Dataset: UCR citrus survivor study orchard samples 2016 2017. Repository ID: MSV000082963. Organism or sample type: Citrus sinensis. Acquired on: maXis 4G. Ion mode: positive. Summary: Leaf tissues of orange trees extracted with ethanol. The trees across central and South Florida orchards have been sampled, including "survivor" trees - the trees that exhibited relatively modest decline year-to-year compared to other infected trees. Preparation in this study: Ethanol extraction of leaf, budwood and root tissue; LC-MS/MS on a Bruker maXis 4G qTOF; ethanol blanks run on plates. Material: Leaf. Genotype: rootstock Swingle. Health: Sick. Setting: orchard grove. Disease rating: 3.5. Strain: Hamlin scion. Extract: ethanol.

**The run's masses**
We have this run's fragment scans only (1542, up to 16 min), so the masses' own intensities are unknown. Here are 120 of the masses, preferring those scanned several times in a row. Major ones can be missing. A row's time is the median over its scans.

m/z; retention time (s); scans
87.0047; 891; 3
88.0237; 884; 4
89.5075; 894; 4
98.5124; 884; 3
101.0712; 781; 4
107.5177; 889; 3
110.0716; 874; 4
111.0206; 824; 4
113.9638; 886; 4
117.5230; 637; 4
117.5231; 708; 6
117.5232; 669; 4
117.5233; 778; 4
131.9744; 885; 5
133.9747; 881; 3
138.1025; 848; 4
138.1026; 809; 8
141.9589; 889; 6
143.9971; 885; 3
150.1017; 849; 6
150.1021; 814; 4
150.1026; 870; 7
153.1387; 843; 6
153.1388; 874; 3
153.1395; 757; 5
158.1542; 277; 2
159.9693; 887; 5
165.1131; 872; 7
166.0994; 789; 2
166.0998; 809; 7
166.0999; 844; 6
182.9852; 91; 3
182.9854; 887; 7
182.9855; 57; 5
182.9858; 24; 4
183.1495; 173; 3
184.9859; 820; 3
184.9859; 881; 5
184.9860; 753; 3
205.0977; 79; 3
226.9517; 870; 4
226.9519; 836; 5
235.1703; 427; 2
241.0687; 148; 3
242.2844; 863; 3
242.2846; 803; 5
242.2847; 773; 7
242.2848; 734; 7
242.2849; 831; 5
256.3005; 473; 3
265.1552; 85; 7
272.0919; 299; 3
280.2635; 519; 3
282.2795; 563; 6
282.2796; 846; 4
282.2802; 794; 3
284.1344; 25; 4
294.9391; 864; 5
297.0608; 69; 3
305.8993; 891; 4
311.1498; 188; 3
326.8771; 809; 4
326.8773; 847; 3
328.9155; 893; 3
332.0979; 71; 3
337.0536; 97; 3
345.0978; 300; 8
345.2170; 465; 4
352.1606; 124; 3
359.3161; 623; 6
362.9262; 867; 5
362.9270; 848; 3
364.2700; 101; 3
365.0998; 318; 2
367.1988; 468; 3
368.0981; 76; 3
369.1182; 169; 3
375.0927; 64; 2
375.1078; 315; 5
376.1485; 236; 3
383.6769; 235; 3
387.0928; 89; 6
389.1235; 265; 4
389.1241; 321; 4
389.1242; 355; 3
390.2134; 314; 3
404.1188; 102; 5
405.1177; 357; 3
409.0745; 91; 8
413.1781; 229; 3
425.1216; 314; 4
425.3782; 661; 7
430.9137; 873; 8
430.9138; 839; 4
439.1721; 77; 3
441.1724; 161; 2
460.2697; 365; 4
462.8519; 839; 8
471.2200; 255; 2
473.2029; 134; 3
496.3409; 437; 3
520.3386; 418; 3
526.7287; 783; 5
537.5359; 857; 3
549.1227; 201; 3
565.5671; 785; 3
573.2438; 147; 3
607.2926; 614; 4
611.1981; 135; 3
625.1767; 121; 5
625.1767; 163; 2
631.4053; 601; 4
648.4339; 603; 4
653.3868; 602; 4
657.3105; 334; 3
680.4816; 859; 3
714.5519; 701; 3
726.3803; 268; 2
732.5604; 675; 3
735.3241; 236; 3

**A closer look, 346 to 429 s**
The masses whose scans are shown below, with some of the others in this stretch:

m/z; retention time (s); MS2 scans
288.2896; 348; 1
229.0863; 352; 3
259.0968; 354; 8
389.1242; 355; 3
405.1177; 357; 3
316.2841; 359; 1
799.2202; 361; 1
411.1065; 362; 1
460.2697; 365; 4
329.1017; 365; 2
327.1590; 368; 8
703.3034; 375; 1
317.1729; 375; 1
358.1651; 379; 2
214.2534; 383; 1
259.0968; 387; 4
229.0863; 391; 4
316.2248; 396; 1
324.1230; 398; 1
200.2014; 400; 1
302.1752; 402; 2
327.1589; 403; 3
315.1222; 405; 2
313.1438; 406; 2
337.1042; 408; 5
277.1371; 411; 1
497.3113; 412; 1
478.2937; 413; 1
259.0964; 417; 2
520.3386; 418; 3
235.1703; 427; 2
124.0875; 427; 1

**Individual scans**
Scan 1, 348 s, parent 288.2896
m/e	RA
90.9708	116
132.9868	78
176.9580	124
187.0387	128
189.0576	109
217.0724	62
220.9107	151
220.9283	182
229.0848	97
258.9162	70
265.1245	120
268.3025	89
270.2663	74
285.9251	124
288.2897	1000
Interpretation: Ion formula probably C17H38NO2+.

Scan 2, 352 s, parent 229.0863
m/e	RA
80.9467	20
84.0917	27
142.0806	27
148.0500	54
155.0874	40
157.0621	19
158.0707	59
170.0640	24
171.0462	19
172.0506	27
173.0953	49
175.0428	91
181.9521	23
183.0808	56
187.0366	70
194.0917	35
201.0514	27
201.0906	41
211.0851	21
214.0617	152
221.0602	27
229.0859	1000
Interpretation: Composition C14H13O3+; not identified further.

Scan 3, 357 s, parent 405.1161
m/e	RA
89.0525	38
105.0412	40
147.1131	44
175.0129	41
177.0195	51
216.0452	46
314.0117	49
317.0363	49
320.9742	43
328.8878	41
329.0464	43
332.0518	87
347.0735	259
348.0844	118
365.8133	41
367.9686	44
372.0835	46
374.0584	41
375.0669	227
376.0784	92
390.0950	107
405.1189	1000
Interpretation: Ion formula probably C20H21O9+.

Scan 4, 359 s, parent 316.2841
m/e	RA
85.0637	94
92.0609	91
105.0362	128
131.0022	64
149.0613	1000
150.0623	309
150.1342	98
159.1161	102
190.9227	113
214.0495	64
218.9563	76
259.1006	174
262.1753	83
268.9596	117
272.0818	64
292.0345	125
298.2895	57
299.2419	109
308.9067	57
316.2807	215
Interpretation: Ion formula probably C18H38NO3+. A better scan would help confirm this. Some main peaks are unassigned, so the spectrum may be mixed.

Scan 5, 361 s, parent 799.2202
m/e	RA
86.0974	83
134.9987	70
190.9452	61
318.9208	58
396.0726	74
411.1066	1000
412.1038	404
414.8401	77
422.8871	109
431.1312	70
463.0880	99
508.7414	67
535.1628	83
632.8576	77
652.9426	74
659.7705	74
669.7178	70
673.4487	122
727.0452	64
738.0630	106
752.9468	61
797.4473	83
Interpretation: Composition C40H40NaO16+; not identified further. A better scan would help confirm this. (p = 0.96)

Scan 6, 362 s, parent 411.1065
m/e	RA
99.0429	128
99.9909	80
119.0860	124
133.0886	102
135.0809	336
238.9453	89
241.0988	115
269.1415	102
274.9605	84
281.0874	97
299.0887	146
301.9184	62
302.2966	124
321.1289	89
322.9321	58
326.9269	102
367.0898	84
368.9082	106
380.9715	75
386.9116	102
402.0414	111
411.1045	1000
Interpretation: Ion formula probably C20H20NaO8+. A better scan would help confirm this.

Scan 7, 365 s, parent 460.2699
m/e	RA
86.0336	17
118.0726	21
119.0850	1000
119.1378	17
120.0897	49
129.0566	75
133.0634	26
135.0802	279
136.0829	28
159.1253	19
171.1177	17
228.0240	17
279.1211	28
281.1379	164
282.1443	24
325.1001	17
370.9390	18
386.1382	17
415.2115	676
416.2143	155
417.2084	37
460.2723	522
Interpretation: Ion formula probably C26H38NO6+. (p = 0.59).
Assigned peaks:
  m/z 119.0850 C9H11+
  m/z 135.0802 C9H11O+
  m/z 281.1379 C15H21O5+ (loss of C11H17NO)
  m/z 415.2115 C24H31O6+ (loss of C2H7N)
  m/z 460.2723 C26H38NO6+ (precursor)

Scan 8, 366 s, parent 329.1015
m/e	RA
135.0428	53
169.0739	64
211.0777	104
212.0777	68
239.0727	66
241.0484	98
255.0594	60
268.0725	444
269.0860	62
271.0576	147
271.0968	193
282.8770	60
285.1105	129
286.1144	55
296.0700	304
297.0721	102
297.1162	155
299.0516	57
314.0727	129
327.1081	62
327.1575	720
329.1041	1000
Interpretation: Ion C18H17O6+, likely [M+H]+ of C18H16O6; structure open. (p = 0.72).
Assigned peaks:
  m/z 135.0428 C8H7O2+ (loss of C10H10O4)
  m/z 241.0484 C14H9O4+ (loss of C4H8O2)
  m/z 271.0576 C15H11O5+ (loss of C3H6O)
  m/z 271.0968 C16H15O4+ (loss of C2H2O2)
  m/z 285.1105 C17H17O4+ (loss of CO2)
  m/z 329.1041 C18H17O6+ (precursor)

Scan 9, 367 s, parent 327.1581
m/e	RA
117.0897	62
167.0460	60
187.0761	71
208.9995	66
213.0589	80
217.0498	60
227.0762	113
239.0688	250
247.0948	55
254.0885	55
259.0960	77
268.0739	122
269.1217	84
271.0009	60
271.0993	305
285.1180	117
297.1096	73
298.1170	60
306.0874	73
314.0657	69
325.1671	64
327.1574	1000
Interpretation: Ion C20H23O4+, likely [M+H]+ of C20H22O4; structure open.

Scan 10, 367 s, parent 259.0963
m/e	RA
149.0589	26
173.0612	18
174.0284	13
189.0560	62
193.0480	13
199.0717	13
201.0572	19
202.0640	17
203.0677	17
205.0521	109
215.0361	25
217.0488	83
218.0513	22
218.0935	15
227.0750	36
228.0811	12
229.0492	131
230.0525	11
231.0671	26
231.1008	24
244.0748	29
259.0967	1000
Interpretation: Ion C15H15O4+, likely [M+H]+ of C15H14O4; structure open. A better scan would help confirm this. (p = 0.74).
Assigned peaks:
  m/z 149.0589 C9H9O2+ (loss of C6H6O2)
  m/z 189.0560 C11H9O3+ (loss of C4H6O)
  m/z 193.0480 C10H9O4+ (loss of C5H6)
  m/z 217.0488 C12H9O4+ (loss of C3H6)
  m/z 229.0492 C13H9O4+ (loss of C2H6)
  m/z 231.1008 C14H15O3+ (loss of CO)
  m/z 259.0967 C15H15O4+ (precursor)

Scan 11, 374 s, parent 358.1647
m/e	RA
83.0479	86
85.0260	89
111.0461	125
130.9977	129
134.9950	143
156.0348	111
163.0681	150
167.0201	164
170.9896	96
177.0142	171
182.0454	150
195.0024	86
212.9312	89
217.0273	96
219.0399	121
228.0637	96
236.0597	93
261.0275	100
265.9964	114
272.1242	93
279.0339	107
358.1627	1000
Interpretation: Ion formula probably C20H24NO5+. A better scan would help confirm this.

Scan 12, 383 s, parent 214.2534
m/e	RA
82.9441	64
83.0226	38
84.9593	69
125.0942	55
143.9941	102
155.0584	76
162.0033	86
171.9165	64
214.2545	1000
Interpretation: Ion formula probably C14H32N+.

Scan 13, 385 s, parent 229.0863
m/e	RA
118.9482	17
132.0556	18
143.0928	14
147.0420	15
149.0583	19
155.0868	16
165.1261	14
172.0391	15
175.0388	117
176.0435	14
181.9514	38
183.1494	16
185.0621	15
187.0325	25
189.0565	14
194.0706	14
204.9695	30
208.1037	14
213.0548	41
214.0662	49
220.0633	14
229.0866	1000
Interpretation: Ion formula probably C14H13O3+.

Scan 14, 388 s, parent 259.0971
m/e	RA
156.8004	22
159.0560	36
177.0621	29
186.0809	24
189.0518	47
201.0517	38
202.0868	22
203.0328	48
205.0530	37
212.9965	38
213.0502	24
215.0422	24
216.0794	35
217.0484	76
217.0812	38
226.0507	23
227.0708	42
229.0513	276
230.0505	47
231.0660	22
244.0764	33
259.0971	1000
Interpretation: Ion C15H15O4+, likely [M+H]+ of C15H14O4; structure open.

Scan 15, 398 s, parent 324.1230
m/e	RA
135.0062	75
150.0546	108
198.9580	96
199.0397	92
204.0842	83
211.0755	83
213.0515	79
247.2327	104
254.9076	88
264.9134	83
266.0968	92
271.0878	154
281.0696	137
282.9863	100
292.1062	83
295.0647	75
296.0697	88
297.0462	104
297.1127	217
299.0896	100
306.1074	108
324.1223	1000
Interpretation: Ion formula probably C19H18NO4+.

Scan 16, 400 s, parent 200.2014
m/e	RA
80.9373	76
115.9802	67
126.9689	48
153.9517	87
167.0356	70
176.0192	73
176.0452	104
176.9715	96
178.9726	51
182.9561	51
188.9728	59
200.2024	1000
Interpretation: Ion formula probably C12H26NO+.

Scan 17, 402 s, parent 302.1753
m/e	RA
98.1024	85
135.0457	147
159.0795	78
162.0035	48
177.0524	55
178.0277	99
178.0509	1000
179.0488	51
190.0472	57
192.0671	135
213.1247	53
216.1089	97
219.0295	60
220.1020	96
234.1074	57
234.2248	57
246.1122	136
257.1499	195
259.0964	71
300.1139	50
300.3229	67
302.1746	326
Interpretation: Ion C18H24NO3+, likely [M+H]+ of C18H23NO3; structure open. (p = 0.84).
Assigned peaks:
  m/z 159.0795 C11H11O+ (loss of C7H13NO2)
  m/z 178.0509 C9H8NO3+ (loss of C9H16)
  m/z 246.1122 C14H16NO3+ (loss of C4H8)
  m/z 302.1746 C18H24NO3+ (precursor)

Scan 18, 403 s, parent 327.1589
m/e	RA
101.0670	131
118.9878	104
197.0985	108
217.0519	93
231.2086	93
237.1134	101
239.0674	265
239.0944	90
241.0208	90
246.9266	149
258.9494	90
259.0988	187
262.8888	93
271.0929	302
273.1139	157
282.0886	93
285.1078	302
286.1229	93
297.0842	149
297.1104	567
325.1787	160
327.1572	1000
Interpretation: Ion C20H23O4+, likely [M+H]+ of C20H22O4; structure open.

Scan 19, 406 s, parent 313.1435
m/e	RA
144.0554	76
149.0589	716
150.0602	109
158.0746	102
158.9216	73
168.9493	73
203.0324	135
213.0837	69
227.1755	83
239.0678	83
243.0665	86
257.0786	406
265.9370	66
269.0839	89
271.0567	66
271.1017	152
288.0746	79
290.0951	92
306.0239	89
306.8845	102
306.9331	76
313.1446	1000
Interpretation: Ion C19H21O4+, likely [M+H]+ of C19H20O4; structure open. (p = 0.80).
Assigned peaks:
  m/z 149.0589 C9H9O2+ (loss of C10H12O2)
  m/z 203.0324 C11H7O4+ (loss of C8H14)
  m/z 239.0678 C15H11O3+ (loss of C4H10O)
  m/z 243.0665 C14H11O4+ (loss of C5H10)
  m/z 257.0786 C15H13O4+ (loss of C4H8)
  m/z 313.1446 C19H21O4+ (precursor)

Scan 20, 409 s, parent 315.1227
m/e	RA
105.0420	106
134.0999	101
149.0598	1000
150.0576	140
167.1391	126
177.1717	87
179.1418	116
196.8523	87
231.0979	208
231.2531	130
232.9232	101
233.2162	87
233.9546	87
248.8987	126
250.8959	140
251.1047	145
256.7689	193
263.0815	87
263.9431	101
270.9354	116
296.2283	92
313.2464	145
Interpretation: Ion formula probably C18H19O5+. Some main peaks are unassigned, so the spectrum may be mixed.

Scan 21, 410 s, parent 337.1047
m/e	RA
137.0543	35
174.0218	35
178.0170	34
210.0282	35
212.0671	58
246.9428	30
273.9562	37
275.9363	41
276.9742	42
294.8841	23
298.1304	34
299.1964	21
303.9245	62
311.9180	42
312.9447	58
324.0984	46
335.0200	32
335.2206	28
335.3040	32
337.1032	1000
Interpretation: Composition C18H18NaO5+; not identified further. This ion alone may not settle the call.

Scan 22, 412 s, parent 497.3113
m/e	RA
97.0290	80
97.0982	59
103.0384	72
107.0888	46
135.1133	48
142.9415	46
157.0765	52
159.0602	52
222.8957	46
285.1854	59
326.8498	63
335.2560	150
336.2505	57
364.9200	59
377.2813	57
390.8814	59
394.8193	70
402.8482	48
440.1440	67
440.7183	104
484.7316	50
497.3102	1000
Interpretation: Ion formula probably C27H45O8+.

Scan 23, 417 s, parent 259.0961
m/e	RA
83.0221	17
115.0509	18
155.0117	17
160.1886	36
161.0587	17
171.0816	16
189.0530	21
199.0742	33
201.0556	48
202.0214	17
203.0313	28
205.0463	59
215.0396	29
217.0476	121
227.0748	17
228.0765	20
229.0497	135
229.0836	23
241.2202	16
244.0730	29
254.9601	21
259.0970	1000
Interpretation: Ion C15H15O4+, likely [M+H]+ of C15H14O4; structure open. (p = 0.84).
Assigned peaks:
  m/z 161.0587 C10H9O2+ (loss of C5H6O2)
  m/z 171.0816 C12H11O+ (loss of C3H4O3)
  m/z 189.0530 C11H9O3+ (loss of C4H6O)
  m/z 199.0742 C13H11O2+ (loss of C2H4O2)
  m/z 201.0556 C12H9O3+ (loss of C3H6O)
  m/z 217.0476 C12H9O4+ (loss of C3H6)
  m/z 229.0497 C13H9O4+ (loss of C2H6)
  m/z 229.0836 C14H13O3+ (loss of CH2O)
  m/z 259.0970 C15H15O4+ (precursor)
Chance of each structure for C15H14O4 [M+H]+:
  24% Xanthoxyletin, COc1c2c(cc3oc(=O)ccc13)OC(C)(C)C=C2
  7% 5-Methoxyseselin, COc1cc2c(c3oc(=O)ccc13)C=CC(C)(C)O2
  69% other

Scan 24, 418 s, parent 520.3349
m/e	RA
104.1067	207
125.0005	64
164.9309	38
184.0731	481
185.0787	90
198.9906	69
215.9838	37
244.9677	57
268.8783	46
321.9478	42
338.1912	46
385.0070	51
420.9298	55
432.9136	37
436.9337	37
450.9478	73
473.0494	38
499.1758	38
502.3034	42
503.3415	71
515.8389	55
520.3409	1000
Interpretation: Tentatively the lipid LPC 18:2 (C26H50NO7P, [M+H]+). A better scan would help confirm this. (p = 0.54).
Assigned peaks:
  m/z 104.1067 C5H14NO+
  m/z 125.0005 C2H6O4P+
  m/z 184.0731 C5H15NO4P+
  m/z 520.3409 C26H51NO7P+ (precursor)

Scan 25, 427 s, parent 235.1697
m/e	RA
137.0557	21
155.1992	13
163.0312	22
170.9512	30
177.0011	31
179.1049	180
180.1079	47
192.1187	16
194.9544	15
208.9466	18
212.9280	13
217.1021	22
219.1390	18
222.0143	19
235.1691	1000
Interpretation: Ion formula probably C15H23O2+.

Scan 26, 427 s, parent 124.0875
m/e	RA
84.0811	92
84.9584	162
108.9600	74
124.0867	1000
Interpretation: Ion formula probably C6H10N3+. A better scan would help confirm this.

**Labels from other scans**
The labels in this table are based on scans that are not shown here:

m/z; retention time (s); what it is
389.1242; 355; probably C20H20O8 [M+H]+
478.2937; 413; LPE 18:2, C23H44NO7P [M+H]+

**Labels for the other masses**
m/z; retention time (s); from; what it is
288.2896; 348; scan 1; tentatively C17H38NO2+
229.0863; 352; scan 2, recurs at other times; probably C14H13O3+ (perhaps background, or a peak's tail)
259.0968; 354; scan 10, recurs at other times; probably C15H14O4 [M+H]+ (perhaps background, or a peak's tail)
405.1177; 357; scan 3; tentatively C20H21O9+
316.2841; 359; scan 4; tentatively C18H38NO3+ (the spectrum may be mixed)
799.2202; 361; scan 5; probably C40H40NaO16+
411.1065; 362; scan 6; tentatively C20H20NaO8+
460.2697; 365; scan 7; tentatively C26H38NO6+
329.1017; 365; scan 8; probably C18H16O6 [M+H]+
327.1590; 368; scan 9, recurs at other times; probably C20H22O4 [M+H]+ (perhaps background, or a peak's tail)
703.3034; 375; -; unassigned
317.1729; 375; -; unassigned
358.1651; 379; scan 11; tentatively C20H24NO5+
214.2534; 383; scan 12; tentatively C14H32N+
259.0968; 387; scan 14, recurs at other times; probably C15H14O4 [M+H]+ (perhaps background, or a peak's tail)
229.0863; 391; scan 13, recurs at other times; tentatively C14H13O3+ (perhaps background, or a peak's tail)
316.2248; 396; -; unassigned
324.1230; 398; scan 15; tentatively C19H18NO4+
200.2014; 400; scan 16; tentatively C12H26NO+
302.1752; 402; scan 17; probably C18H23NO3 [M+H]+
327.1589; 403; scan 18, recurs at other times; probably C20H22O4 [M+H]+ (perhaps background, or a peak's tail)
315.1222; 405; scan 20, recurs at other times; tentatively C18H19O5+ (the spectrum may be mixed) (perhaps background, or a peak's tail)
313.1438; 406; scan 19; probably C19H20O4 [M+H]+
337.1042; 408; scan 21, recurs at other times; probably C18H18NaO5+ (perhaps background, or a peak's tail)
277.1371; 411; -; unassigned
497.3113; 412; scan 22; tentatively C27H45O8+
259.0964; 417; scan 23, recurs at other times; probably C15H14O4 [M+H]+ (perhaps background, or a peak's tail)
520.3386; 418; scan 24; tentatively LPC 18:2, C26H50NO7P [M+H]+
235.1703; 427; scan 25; tentatively C15H23O2+
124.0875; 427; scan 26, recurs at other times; tentatively C6H10N3+ (perhaps background, or a peak's tail)